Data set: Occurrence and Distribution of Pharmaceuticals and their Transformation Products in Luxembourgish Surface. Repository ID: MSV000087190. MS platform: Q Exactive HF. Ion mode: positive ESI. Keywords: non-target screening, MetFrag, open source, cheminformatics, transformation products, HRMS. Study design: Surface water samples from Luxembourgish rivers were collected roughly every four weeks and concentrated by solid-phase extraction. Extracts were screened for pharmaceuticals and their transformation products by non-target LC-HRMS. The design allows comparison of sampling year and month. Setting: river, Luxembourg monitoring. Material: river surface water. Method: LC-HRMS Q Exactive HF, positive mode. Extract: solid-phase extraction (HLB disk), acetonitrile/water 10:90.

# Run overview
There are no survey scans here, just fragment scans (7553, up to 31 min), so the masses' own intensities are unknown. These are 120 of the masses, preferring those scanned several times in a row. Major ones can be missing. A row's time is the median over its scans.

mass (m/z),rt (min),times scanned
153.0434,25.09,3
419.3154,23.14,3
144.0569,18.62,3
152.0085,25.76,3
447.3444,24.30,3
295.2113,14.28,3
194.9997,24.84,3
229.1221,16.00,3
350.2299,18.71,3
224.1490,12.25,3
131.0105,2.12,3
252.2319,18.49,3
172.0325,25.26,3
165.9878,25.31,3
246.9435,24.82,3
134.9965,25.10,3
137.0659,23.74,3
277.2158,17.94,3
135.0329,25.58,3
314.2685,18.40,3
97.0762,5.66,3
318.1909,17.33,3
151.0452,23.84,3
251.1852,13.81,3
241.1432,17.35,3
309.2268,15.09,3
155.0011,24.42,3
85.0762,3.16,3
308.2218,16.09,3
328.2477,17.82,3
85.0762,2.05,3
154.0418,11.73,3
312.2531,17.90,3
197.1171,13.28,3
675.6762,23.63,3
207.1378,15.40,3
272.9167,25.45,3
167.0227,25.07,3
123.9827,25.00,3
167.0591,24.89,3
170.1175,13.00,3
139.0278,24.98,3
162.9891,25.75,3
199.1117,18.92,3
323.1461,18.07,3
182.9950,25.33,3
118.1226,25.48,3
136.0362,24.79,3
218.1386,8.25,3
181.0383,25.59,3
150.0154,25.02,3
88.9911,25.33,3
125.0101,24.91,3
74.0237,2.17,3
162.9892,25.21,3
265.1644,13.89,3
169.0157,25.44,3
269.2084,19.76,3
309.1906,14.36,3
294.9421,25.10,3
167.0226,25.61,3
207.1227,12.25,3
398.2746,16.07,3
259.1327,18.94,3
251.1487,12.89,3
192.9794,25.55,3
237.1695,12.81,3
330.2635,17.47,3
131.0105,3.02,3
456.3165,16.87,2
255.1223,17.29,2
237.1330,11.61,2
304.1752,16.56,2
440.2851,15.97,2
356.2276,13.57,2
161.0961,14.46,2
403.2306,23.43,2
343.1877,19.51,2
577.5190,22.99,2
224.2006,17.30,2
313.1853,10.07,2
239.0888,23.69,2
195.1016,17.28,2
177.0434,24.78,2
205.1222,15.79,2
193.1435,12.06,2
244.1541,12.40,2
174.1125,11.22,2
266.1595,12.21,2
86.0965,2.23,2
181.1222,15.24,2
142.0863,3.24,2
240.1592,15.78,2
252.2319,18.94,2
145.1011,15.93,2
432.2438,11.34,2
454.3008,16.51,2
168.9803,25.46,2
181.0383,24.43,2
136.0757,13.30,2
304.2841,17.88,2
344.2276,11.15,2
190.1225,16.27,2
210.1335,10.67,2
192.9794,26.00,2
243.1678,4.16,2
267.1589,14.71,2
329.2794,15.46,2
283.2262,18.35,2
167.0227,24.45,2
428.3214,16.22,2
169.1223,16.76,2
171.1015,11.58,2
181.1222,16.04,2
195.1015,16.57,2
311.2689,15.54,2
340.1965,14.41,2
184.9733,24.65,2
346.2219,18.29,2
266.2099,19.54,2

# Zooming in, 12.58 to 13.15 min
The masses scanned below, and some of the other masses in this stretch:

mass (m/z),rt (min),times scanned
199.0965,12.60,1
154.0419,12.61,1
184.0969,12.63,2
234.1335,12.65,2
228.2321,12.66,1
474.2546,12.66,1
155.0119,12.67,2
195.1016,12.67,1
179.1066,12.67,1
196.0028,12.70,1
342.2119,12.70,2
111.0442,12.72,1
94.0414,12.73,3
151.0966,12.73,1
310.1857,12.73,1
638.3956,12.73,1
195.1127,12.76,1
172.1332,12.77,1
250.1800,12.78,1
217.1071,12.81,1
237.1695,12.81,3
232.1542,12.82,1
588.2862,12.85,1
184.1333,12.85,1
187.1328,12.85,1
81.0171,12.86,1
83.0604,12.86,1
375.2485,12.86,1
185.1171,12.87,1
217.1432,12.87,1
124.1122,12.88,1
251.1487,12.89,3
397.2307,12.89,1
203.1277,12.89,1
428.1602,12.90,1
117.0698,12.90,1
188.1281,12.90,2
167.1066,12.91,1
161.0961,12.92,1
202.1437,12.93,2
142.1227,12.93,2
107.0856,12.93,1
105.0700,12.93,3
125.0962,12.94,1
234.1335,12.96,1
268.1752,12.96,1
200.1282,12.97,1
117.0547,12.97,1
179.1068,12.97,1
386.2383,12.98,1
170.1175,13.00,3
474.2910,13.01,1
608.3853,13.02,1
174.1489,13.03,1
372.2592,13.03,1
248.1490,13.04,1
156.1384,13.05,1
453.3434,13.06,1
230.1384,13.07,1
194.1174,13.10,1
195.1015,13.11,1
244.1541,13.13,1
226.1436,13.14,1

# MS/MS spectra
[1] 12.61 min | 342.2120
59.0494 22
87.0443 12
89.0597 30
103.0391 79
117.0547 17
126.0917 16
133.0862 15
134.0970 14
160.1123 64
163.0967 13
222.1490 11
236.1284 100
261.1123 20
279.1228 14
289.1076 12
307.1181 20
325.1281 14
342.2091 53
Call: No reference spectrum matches. Ranked ion formulas (unconfirmed): C14H32NO8+ 0.15. Low-mass fragments fit 134.0970 C9H12N+, 133.0862 C6H13O3+, 126.0917 C7H12NO+, 117.0547 C5H9O3+, 103.0391 C4H7O3+, 89.0597 C4H9O2+, 87.0443 C4H7O2+, 59.0494 C3H7O+.

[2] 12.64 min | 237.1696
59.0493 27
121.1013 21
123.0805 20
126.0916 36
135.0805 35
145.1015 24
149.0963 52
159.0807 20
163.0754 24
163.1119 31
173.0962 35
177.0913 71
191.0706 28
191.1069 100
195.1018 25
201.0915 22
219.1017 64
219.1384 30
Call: Composition C11H25O5+; not identified further. A better scan would help confirm this.

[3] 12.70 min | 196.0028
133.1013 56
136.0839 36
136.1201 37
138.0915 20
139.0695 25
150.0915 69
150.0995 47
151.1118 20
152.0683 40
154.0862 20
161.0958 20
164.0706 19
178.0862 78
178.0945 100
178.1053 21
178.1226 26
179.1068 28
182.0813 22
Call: Likely iron adduct ion: FeC4H12O5+. A better scan would help confirm this. (p = 0.95)

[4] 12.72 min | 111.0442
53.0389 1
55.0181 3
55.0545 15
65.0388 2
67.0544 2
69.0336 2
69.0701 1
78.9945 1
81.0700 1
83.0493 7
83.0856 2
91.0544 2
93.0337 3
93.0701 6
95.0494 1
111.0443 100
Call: Composition C6H7O2+; not identified further. (p = 1.00).
Peak formulas, by exact mass:
  111.0443 = C6H7O2+ precursor
  93.0337 = C6H5O+ (loss of H2O)
  83.0493 = C5H7O+ (loss of CO)
  69.0336 = C4H5O+ (loss of C2H2O)
  67.0544 = C5H7+ (loss of CO2)
  65.0388 = C5H5+ (loss of CH2O2)
  55.0545 = C4H7+ (loss of C2O2)
  55.0181 = C3H3O+ (loss of C3H4O)
  53.0389 = C4H5+ (loss of C2H2O2)

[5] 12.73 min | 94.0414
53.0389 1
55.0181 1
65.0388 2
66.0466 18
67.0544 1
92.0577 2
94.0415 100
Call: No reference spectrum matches. Formula: undetermined. Precursor loses CO to 66.0466. Low-mass fragments fit 65.0388 C5H5+, 53.0389 C4H5+.

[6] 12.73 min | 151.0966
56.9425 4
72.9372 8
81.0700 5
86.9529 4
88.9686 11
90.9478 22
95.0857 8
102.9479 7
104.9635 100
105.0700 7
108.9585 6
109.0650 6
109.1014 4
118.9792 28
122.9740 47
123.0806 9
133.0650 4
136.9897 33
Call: C6H15O4+; most likely C6H14O4 as [M+H]+. No structure assigned. Much of the strong signal is not assigned to this ion.

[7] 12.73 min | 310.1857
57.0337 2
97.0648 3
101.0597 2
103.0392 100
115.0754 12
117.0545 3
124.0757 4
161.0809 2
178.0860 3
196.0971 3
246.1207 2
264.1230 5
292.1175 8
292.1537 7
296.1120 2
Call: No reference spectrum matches. Ranked ion formulas (unconfirmed): C13H28NO7+ 0.50. Low-mass fragments fit 103.0392 C4H7O3+.

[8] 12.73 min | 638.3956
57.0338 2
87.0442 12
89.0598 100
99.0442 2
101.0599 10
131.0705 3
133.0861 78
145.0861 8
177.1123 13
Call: C27H60NO15+; most likely C27H56O15 as [M+NH4]+. No structure assigned. (p = 0.96). Class: Glycerolipids.
Chance of each structure for C27H56O15 [M+NH4]+:
  OCCOCCOCCOCCOCCOCCOCCOCCOCCOCCOCCOCOCCOCCO, p=11%
  OCCOCCOCCOCCOCCOCCOCC(O)COCCOCCOCCOCCOCCOCCO (in silico), p=10%
  other, p=79%
Peak formulas, by exact mass:
  177.1123 = C8H17O4+
  145.0861 = C7H13O3+
  133.0861 = C6H13O3+
  101.0599 = C5H9O2+
  89.0598 = C4H9O2+
  87.0442 = C4H7O2+

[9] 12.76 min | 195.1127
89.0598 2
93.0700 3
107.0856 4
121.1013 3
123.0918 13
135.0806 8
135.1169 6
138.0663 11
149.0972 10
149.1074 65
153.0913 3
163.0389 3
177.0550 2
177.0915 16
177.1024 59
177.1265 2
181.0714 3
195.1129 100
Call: Composition C10H15N2O2+; not identified further. (p = 0.97).
Peak formulas, by exact mass:
  195.1129 = C10H15N2O2+ precursor
  177.1024 = C10H13N2O+ (loss of H2O)
  153.0913 = C9H13O2+ (loss of CH2N2)
  149.1074 = C9H13N2+ (loss of CH2O2)
  135.0806 = C9H11O+ (loss of CH4N2O)
  123.0918 = C7H11N2+ (loss of C3H4O2)
  121.1013 = C9H13+ (loss of CH2N2O2)
  107.0856 = C8H11+ (loss of C2H4N2O2)
  93.0700 = C7H9+ (loss of C3H6N2O2)

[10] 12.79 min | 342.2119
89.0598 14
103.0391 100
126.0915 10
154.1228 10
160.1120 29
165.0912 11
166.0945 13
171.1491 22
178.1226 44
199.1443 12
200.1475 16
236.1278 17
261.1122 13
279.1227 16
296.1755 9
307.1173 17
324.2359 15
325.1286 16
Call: Composition C14H32NO8+; not identified further. (p = 0.98). Class: Carboxylic acids and derivatives. A better scan would help confirm this.
Peak formulas, by exact mass:
  178.1226 = C11H16NO+
  165.0912 = C10H13O2+
  160.1120 = C11H14N+
  154.1228 = C9H16NO+
  103.0391 = C4H7O3+
  89.0598 = C4H9O2+

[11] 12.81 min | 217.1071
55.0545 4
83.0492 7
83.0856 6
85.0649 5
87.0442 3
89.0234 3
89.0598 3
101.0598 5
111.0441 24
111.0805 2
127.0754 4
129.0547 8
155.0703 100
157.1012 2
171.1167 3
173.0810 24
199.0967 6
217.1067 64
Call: [M+H]+ of C10H16O5; a weak lead is Lactone G (AA-DEG), O=C1CCCCC(=O)OCCOCCO1 or something close to it. (p = 0.61).
Chance of each structure for C10H16O5 [M+H]+:
  Lactone G (AA-DEG), O=C1CCCCC(=O)OCCOCCO1, p=47%
  other, p=53%
Peak formulas, by exact mass:
  217.1067 = C10H17O5+ precursor
  199.0967 = C10H15O4+ (loss of H2O)
  173.0810 = C8H13O4+ (loss of C2H4O)
  155.0703 = C8H11O3+ (loss of C2H6O2)
  129.0547 = C6H9O3+ (loss of C4H8O2)
  127.0754 = C7H11O2+ (loss of C3H6O3)
  111.0441 = C6H7O2+ (loss of C4H10O3)
  101.0598 = C5H9O2+ (loss of C5H8O3)
  85.0649 = C5H9O+ (loss of C5H8O4)
  83.0856 = C6H11+ (loss of C4H6O5)
  83.0492 = C5H7O+ (loss of C5H10O4)

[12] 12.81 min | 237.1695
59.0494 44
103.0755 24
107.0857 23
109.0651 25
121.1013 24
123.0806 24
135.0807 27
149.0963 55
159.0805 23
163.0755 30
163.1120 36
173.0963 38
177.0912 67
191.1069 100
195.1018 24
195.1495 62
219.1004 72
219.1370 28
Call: Composition C11H25O5+; not identified further. A better scan would help confirm this.

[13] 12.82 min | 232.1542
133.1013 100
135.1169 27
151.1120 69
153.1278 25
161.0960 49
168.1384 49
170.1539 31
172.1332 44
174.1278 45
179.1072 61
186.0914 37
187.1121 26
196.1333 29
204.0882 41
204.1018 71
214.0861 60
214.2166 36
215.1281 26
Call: Composition C11H22NO4+; not identified further. (p = 0.92).
Peak formulas, by exact mass:
  215.1281 = C11H19O4+ (loss of NH3)
  196.1333 = C11H18NO2+ (loss of 2 H2O)
  179.1072 = C11H15O2+ (loss of 2 H2O + NH3)
  172.1332 = C9H18NO2+ (loss of C2H4O2)
  170.1539 = C10H20NO+ (loss of CH2O3)
  168.1384 = C10H18NO+ (loss of CH2O2 + H2O)
  161.0960 = C11H13O+
  153.1278 = C10H17O+ (loss of CH5NO3)
  151.1120 = C10H15O+
  135.1169 = C10H15+
  133.1013 = C10H13+

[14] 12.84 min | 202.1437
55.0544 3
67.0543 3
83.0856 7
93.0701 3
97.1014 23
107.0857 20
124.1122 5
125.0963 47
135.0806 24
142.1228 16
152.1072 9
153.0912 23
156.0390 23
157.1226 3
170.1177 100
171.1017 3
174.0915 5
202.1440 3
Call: C10H20NO3+; most likely C10H19NO3 as [M+H]+. No structure assigned. (p = 0.98). Class: Fatty Acyls.
Chance of each structure for C10H19NO3 [M+H]+:
  methyl 9-amino-9-oxononanoate, COC(=O)CCCCCCCC(N)=O, p=42%
  10-amino-10-oxodecanoic acid, NC(=O)CCCCCCCCC(=O)O, p=3%
  8-amino-3,6-dimethyl-8-oxooctanoic acid, CC(CCC(C)CC(=O)O)CC(N)=O, p=3%
  other, p=52%
Peak formulas, by exact mass:
  202.1440 = C10H20NO3+ precursor
  170.1177 = C9H16NO2+ (loss of CH4O)
  153.0912 = C9H13O2+
  152.1072 = C9H14NO+
  142.1228 = C8H16NO+ (loss of C2H4O2)
  135.0806 = C9H11O+
  125.0963 = C8H13O+ (loss of C2H7NO2)
  124.1122 = C8H14N+ (loss of C2H6O3)
  107.0857 = C8H11+
  97.1014 = C7H13+ (loss of C3H7NO3)
  83.0856 = C6H11+ (loss of C4H9NO3)

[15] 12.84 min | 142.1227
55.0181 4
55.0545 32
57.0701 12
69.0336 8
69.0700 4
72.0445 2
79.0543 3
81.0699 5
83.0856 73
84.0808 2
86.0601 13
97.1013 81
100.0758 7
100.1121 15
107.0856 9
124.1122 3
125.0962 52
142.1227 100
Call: Composition C8H16NO+; not identified further. (p = 1.00).
Peak formulas, by exact mass:
  142.1227 = C8H16NO+ precursor
  125.0962 = C8H13O+ (loss of NH3)
  124.1122 = C8H14N+ (loss of H2O)
  107.0856 = C8H11+ (loss of H2O + NH3)
  100.1121 = C6H14N+ (loss of C2H2O)
  100.0758 = C5H10NO+ (loss of C3H6)
  97.1013 = C7H13+ (loss of CH3NO)
  86.0601 = C4H8NO+ (loss of C4H8)
  83.0856 = C6H11+ (loss of C2H5NO)
  81.0699 = C6H9+ (loss of C2H7NO)
  69.0700 = C5H9+ (loss of C3H7NO)
  69.0336 = C4H5O+ (loss of C4H11N)
  57.0701 = C4H9+ (loss of C4H7NO)
  55.0545 = C4H7+ (loss of C4H9NO)
  55.0181 = C3H3O+ (loss of C5H13N)

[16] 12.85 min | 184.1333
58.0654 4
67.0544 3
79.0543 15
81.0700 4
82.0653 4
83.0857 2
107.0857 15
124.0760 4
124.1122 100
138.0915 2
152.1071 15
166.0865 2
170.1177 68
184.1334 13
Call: Elutes with scan 14, and the two masses fit one molecule, C10H19NO3, as [M+H]+ there and [M+H-H2O]+ here. That would make the ion C10H18NO2+.
Peak formulas, by exact mass:
  184.1334 = C10H18NO2+ precursor
  170.1177 = C9H16NO2+ (loss of CH2)
  152.1071 = C9H14NO+ (loss of CH4O)
  124.1122 = C8H14N+ (loss of C2H4O2)
  124.0760 = C7H10NO+ (loss of C3H8O)
  107.0857 = C8H11+ (loss of C2H7NO2)
  82.0653 = C5H8N+ (loss of C5H10O2)
  79.0543 = C6H7+ (loss of C4H11NO2)
  58.0654 = C3H8N+ (loss of C7H10O2)

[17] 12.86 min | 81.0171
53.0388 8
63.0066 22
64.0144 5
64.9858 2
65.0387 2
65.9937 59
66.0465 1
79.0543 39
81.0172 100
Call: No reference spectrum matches. Formula: undetermined. Precursor loses H2O to 63.0066.

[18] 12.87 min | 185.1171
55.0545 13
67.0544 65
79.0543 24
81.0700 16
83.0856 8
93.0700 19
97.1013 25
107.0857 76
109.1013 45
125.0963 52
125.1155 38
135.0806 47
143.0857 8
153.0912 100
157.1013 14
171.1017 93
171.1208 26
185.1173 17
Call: C10H17O3+; most likely C10H16O3 as [M+H]+. No structure assigned. (p = 0.85).
Peak formulas, by exact mass:
  185.1173 = C10H17O3+ precursor
  171.1017 = C9H15O3+ (loss of CH2)
  153.0912 = C9H13O2+ (loss of CH4O)
  135.0806 = C9H11O+
  125.0963 = C8H13O+ (loss of C2H4O2)
  109.1013 = C8H13+ (loss of C2H4O3)
  107.0857 = C8H11+ (loss of C2H6O3)
  97.1013 = C7H13+ (loss of C3H4O3)
  93.0700 = C7H9+ (loss of C3H8O3)
  83.0856 = C6H11+ (loss of C4H6O3)
  81.0700 = C6H9+ (loss of C4H8O3)
  79.0543 = C6H7+ (loss of C4H10O3)
  67.0544 = C5H7+ (loss of C5H10O3)
  55.0545 = C4H7+ (loss of C6H10O3)

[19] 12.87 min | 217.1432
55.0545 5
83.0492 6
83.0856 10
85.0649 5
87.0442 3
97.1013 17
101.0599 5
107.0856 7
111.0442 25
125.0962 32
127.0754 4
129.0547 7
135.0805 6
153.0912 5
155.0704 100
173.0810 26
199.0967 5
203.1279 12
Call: C11H21O4+; most likely C11H20O4 as [M+H]+. No structure assigned. (p = 0.91).
Chance of each structure for C11H20O4 [M+H]+:
  Undecanedioic acid, O=C(O)CCCCCCCCCC(=O)O, p=7%
  10-Methoxy-10-oxodecanoic acid, COC(=O)CCCCCCCCC(=O)O, p=6%
  other, p=87%
Peak formulas, by exact mass:
  203.1279 = C10H19O4+ (loss of CH2)
  173.0810 = C8H13O4+ (loss of C3H8)
  155.0704 = C8H11O3+
  153.0912 = C9H13O2+
  135.0805 = C9H11O+
  129.0547 = C6H9O3+ (loss of C5H12O)
  127.0754 = C7H11O2+ (loss of C4H10O2)
  125.0962 = C8H13O+ (loss of C3H8O3)
  111.0442 = C6H7O2+
  107.0856 = C8H11+
  101.0599 = C5H9O2+ (loss of C6H12O2)
  97.1013 = C7H13+ (loss of C4H8O4)
  85.0649 = C5H9O+ (loss of C6H12O3)
  83.0856 = C6H11+ (loss of C5H10O4)
  83.0492 = C5H7O+ (loss of C6H14O3)
  55.0545 = C4H7+ (loss of C7H14O4)

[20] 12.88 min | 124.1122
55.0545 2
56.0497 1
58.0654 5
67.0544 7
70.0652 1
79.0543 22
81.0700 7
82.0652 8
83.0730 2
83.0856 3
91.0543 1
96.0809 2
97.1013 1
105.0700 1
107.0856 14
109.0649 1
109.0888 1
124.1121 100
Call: Composition C8H14N+; not identified further. Possibly formed in the source. (p = 0.95).
Peak formulas, by exact mass:
  124.1121 = C8H14N+ precursor
  107.0856 = C8H11+ (loss of NH3)
  97.1013 = C7H13+ (loss of HCN)
  96.0809 = C6H10N+ (loss of C2H4)
  83.0856 = C6H11+ (loss of C2H3N)
  82.0652 = C5H8N+ (loss of C3H6)
  81.0700 = C6H9+ (loss of C2H5N)
  79.0543 = C6H7+ (loss of C2H7N)
  67.0544 = C5H7+ (loss of C3H7N)
  58.0654 = C3H8N+ (loss of C5H6)
  56.0497 = C3H6N+ (loss of C5H8)
  55.0545 = C4H7+ (loss of C4H7N)

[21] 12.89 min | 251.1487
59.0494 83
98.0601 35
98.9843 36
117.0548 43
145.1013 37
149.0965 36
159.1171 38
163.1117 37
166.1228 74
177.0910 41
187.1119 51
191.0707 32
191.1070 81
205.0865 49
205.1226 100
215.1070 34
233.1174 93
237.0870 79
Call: Ion formula probably C11H23O6+. The call may need more than this one scan.

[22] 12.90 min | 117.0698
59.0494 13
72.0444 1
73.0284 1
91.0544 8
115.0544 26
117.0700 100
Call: Composition C9H9+; not identified further.

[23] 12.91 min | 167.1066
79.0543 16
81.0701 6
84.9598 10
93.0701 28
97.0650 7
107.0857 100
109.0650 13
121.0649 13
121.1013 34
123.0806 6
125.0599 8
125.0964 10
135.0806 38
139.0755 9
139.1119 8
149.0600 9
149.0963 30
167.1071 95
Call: Composition C10H15O2+; not identified further. (p = 1.00).
Peak formulas, by exact mass:
  167.1071 = C10H15O2+ precursor
  149.0963 = C10H13O+ (loss of H2O)
  139.1119 = C9H15O+ (loss of CO)
  139.0755 = C8H11O2+ (loss of C2H4)
  135.0806 = C9H11O+ (loss of CH4O)
  125.0964 = C8H13O+ (loss of C2H2O)
  125.0599 = C7H9O2+ (loss of C3H6)
  123.0806 = C8H11O+ (loss of C2H4O)
  121.1013 = C9H13+ (loss of CH2O2)
  121.0649 = C8H9O+ (loss of C2H6O)
  109.0650 = C7H9O+ (loss of C3H6O)
  107.0857 = C8H11+ (loss of C2H4O2)
  97.0650 = C6H9O+ (loss of C4H6O)
  93.0701 = C7H9+ (loss of C3H6O2)
  81.0701 = C6H9+ (loss of C4H6O2)
  79.0543 = C6H7+ (loss of C4H8O2)

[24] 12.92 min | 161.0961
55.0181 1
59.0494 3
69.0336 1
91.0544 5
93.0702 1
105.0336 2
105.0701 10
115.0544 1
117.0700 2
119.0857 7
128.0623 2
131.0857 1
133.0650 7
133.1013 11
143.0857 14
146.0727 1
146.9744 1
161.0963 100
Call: Composition C11H13O+; not identified further. (p = 1.00).
Peak formulas, by exact mass:
  161.0963 = C11H13O+ precursor
  143.0857 = C11H11+ (loss of H2O)
  133.1013 = C10H13+ (loss of CO)
  133.0650 = C9H9O+ (loss of C2H4)
  131.0857 = C10H11+ (loss of CH2O)
  128.0623 = C10H8+•
  119.0857 = C9H11+ (loss of C2H2O)
  117.0700 = C9H9+ (loss of C2H4O)
  115.0544 = C9H7+ (loss of C2H6O)
  105.0701 = C8H9+ (loss of C3H4O)
  105.0336 = C7H5O+ (loss of C4H8)
  93.0702 = C7H9+ (loss of C4H4O)
  91.0544 = C7H7+ (loss of C4H6O)
  69.0336 = C4H5O+ (loss of C7H8)
  59.0494 = C3H7O+ (loss of C8H6)
  55.0181 = C3H3O+ (loss of C8H10)

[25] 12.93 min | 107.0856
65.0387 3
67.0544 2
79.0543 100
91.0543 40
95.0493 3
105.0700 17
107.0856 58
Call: Composition C8H11+; not identified further. (p = 1.00).
Peak formulas, by exact mass:
  107.0856 = C8H11+ precursor
  91.0543 = C7H7+ (loss of CH4)
  79.0543 = C6H7+ (loss of C2H4)

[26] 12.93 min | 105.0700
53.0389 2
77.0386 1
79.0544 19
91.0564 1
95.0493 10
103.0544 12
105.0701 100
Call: Composition C8H9+; not identified further.

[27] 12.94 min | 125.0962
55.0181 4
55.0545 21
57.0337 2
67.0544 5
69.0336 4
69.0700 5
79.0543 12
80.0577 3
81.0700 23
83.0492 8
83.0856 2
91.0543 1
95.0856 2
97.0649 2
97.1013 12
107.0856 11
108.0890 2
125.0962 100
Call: Composition C8H13O+; not identified further. Possibly formed in the source. (p = 1.00).
Peak formulas, by exact mass:
  125.0962 = C8H13O+ precursor
  107.0856 = C8H11+ (loss of H2O)
  97.1013 = C7H13+ (loss of CO)
  97.0649 = C6H9O+ (loss of C2H4)
  95.0856 = C7H11+ (loss of CH2O)
  91.0543 = C7H7+
  83.0856 = C6H11+ (loss of C2H2O)
  83.0492 = C5H7O+ (loss of C3H6)
  81.0700 = C6H9+ (loss of C2H4O)
  79.0543 = C6H7+ (loss of C2H6O)
  69.0700 = C5H9+ (loss of C3H4O)
  69.0336 = C4H5O+ (loss of C4H8)
  67.0544 = C5H7+ (loss of C3H6O)
  57.0337 = C3H5O+ (loss of C5H8)
  55.0545 = C4H7+ (loss of C4H6O)
  55.0181 = C3H3O+ (loss of C5H10)

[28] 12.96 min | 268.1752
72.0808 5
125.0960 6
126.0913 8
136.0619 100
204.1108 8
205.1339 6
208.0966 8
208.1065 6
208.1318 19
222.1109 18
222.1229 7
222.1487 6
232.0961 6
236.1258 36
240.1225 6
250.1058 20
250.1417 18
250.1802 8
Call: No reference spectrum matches. Formula: undetermined. Low-mass fragments fit 136.0619 C5H6N5+, 72.0808 C4H10N+.

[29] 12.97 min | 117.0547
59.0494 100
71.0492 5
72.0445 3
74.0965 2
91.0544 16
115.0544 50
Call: C5H9O3+; most likely C5H8O3 as [M+H]+. No structure assigned. (p = 0.86).
Peak formulas, by exact mass:
  71.0492 = C4H7O+ (loss of CH2O2)
  59.0494 = C3H7O+ (loss of C2H2O2)

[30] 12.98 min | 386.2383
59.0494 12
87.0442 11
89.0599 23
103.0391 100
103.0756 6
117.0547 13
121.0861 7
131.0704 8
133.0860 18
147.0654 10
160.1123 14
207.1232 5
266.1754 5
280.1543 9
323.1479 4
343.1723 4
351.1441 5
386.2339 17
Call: C16H36NO9+; most likely C16H32O9 as [M+NH4]+. No structure assigned. (p = 0.89).
Peak formulas, by exact mass:
  266.1754 = C15H24NO3+
  207.1232 = C9H19O5+ (loss of C7H17NO4)
  160.1123 = C11H14N+
  147.0654 = C6H11O4+
  133.0860 = C6H13O3+
  131.0704 = C6H11O3+
  121.0861 = C5H13O3+
  117.0547 = C5H9O3+
  103.0756 = C5H11O2+
  103.0391 = C4H7O3+
  89.0599 = C4H9O2+
  87.0442 = C4H7O2+
  59.0494 = C3H7O+

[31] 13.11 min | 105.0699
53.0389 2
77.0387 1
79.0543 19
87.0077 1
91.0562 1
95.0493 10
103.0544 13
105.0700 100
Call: Composition C8H9+; not identified further.

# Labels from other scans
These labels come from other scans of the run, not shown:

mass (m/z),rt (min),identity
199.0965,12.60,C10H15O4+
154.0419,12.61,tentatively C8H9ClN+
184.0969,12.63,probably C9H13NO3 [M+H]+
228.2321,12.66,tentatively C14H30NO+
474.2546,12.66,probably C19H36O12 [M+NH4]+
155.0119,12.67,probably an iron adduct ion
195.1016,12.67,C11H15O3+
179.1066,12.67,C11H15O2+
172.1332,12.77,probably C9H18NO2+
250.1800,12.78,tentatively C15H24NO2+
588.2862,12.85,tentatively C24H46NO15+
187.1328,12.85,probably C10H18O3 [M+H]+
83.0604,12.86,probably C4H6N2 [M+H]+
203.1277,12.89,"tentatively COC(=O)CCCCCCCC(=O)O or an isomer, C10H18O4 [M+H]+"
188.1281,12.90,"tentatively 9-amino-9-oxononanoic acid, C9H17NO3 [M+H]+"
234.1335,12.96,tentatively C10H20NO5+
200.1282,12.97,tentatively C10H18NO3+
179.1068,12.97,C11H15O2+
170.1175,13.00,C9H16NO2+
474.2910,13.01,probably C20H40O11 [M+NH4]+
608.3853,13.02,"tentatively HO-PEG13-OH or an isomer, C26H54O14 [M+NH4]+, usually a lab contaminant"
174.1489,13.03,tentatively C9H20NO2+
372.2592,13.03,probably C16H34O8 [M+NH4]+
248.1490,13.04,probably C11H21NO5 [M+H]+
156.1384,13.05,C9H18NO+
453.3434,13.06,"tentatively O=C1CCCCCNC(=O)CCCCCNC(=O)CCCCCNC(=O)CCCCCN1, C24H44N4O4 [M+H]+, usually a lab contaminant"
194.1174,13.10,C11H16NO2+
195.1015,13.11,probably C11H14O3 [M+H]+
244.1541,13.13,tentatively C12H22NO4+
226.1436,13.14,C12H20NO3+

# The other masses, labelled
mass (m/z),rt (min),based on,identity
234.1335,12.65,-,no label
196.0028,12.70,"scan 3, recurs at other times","probably an iron adduct ion (perhaps background, or a peak's tail)"
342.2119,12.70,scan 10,probably C14H32NO8+
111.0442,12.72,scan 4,C6H7O2+
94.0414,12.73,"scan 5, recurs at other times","no label (perhaps background, or a peak's tail)"
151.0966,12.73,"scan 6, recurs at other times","probably C6H14O4 [M+H]+ (the spectrum may be mixed) (perhaps background, or a peak's tail)"
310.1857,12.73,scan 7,no label
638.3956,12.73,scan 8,"probably C27H56O15 [M+NH4]+, in a PEG-type series, so probably a contaminant"
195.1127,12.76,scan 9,C10H15N2O2+
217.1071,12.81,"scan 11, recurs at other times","tentatively Lactone G (AA-DEG) or an isomer, C10H16O5 [M+H]+, usually a lab contaminant (perhaps background, or a peak's tail)"
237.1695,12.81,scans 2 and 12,"probably C11H25O5+, in a PEG-type series, so probably a contaminant"
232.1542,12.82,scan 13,C11H22NO4+
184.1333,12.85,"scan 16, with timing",probably [M+H-H2O]+ of the molecule that gives 202.1437 (C10H19NO3)
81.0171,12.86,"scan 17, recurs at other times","no label (perhaps background, or a peak's tail)"
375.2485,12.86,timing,probably [2M+H]+ of the molecule that gives 188.1281 (tentatively 9-amino-9-oxononanoic acid)
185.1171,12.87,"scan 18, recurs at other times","probably C10H16O3 [M+H]+ (perhaps background, or a peak's tail)"
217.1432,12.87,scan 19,probably C11H20O4 [M+H]+
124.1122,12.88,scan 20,C8H14N+
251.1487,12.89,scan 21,tentatively C11H23O6+
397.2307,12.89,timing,probably [2M+Na]+ of the molecule that gives 188.1281 (tentatively 9-amino-9-oxononanoic acid)
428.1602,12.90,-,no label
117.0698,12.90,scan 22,probably C9H9+
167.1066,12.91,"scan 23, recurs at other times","C10H15O2+ (perhaps background, or a peak's tail)"
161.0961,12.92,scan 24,C11H13O+
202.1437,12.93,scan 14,probably C10H19NO3 [M+H]+
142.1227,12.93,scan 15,C8H16NO+
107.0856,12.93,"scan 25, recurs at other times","C8H11+ (perhaps background, or a peak's tail)"
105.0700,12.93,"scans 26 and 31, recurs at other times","probably C8H9+ (perhaps background, or a peak's tail)"
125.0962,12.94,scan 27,C8H13O+
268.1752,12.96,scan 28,no label
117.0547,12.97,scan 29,probably C5H8O3 [M+H]+
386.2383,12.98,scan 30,probably C16H32O9 [M+NH4]+
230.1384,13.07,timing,probably [M+H-H2O]+ of the molecule that gives 248.1490 (C11H21NO5)

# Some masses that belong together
- At 12.90 min, 3 masses probably come from one molecule, tentatively 9-amino-9-oxononanoic acid (C9H17NO3): 188.1281 [M+H]+, 375.2485 [2M+H]+ and 397.2307 [2M+Na]+.
- At 12.93 min, 2 masses probably come from one molecule, C10H19NO3: 202.1437 [M+H]+ and 184.1333 [M+H-H2O]+.
- At 13.04 min, 2 masses probably come from one molecule, C11H21NO5: 248.1490 [M+H]+ and 230.1384 [M+H-H2O]+.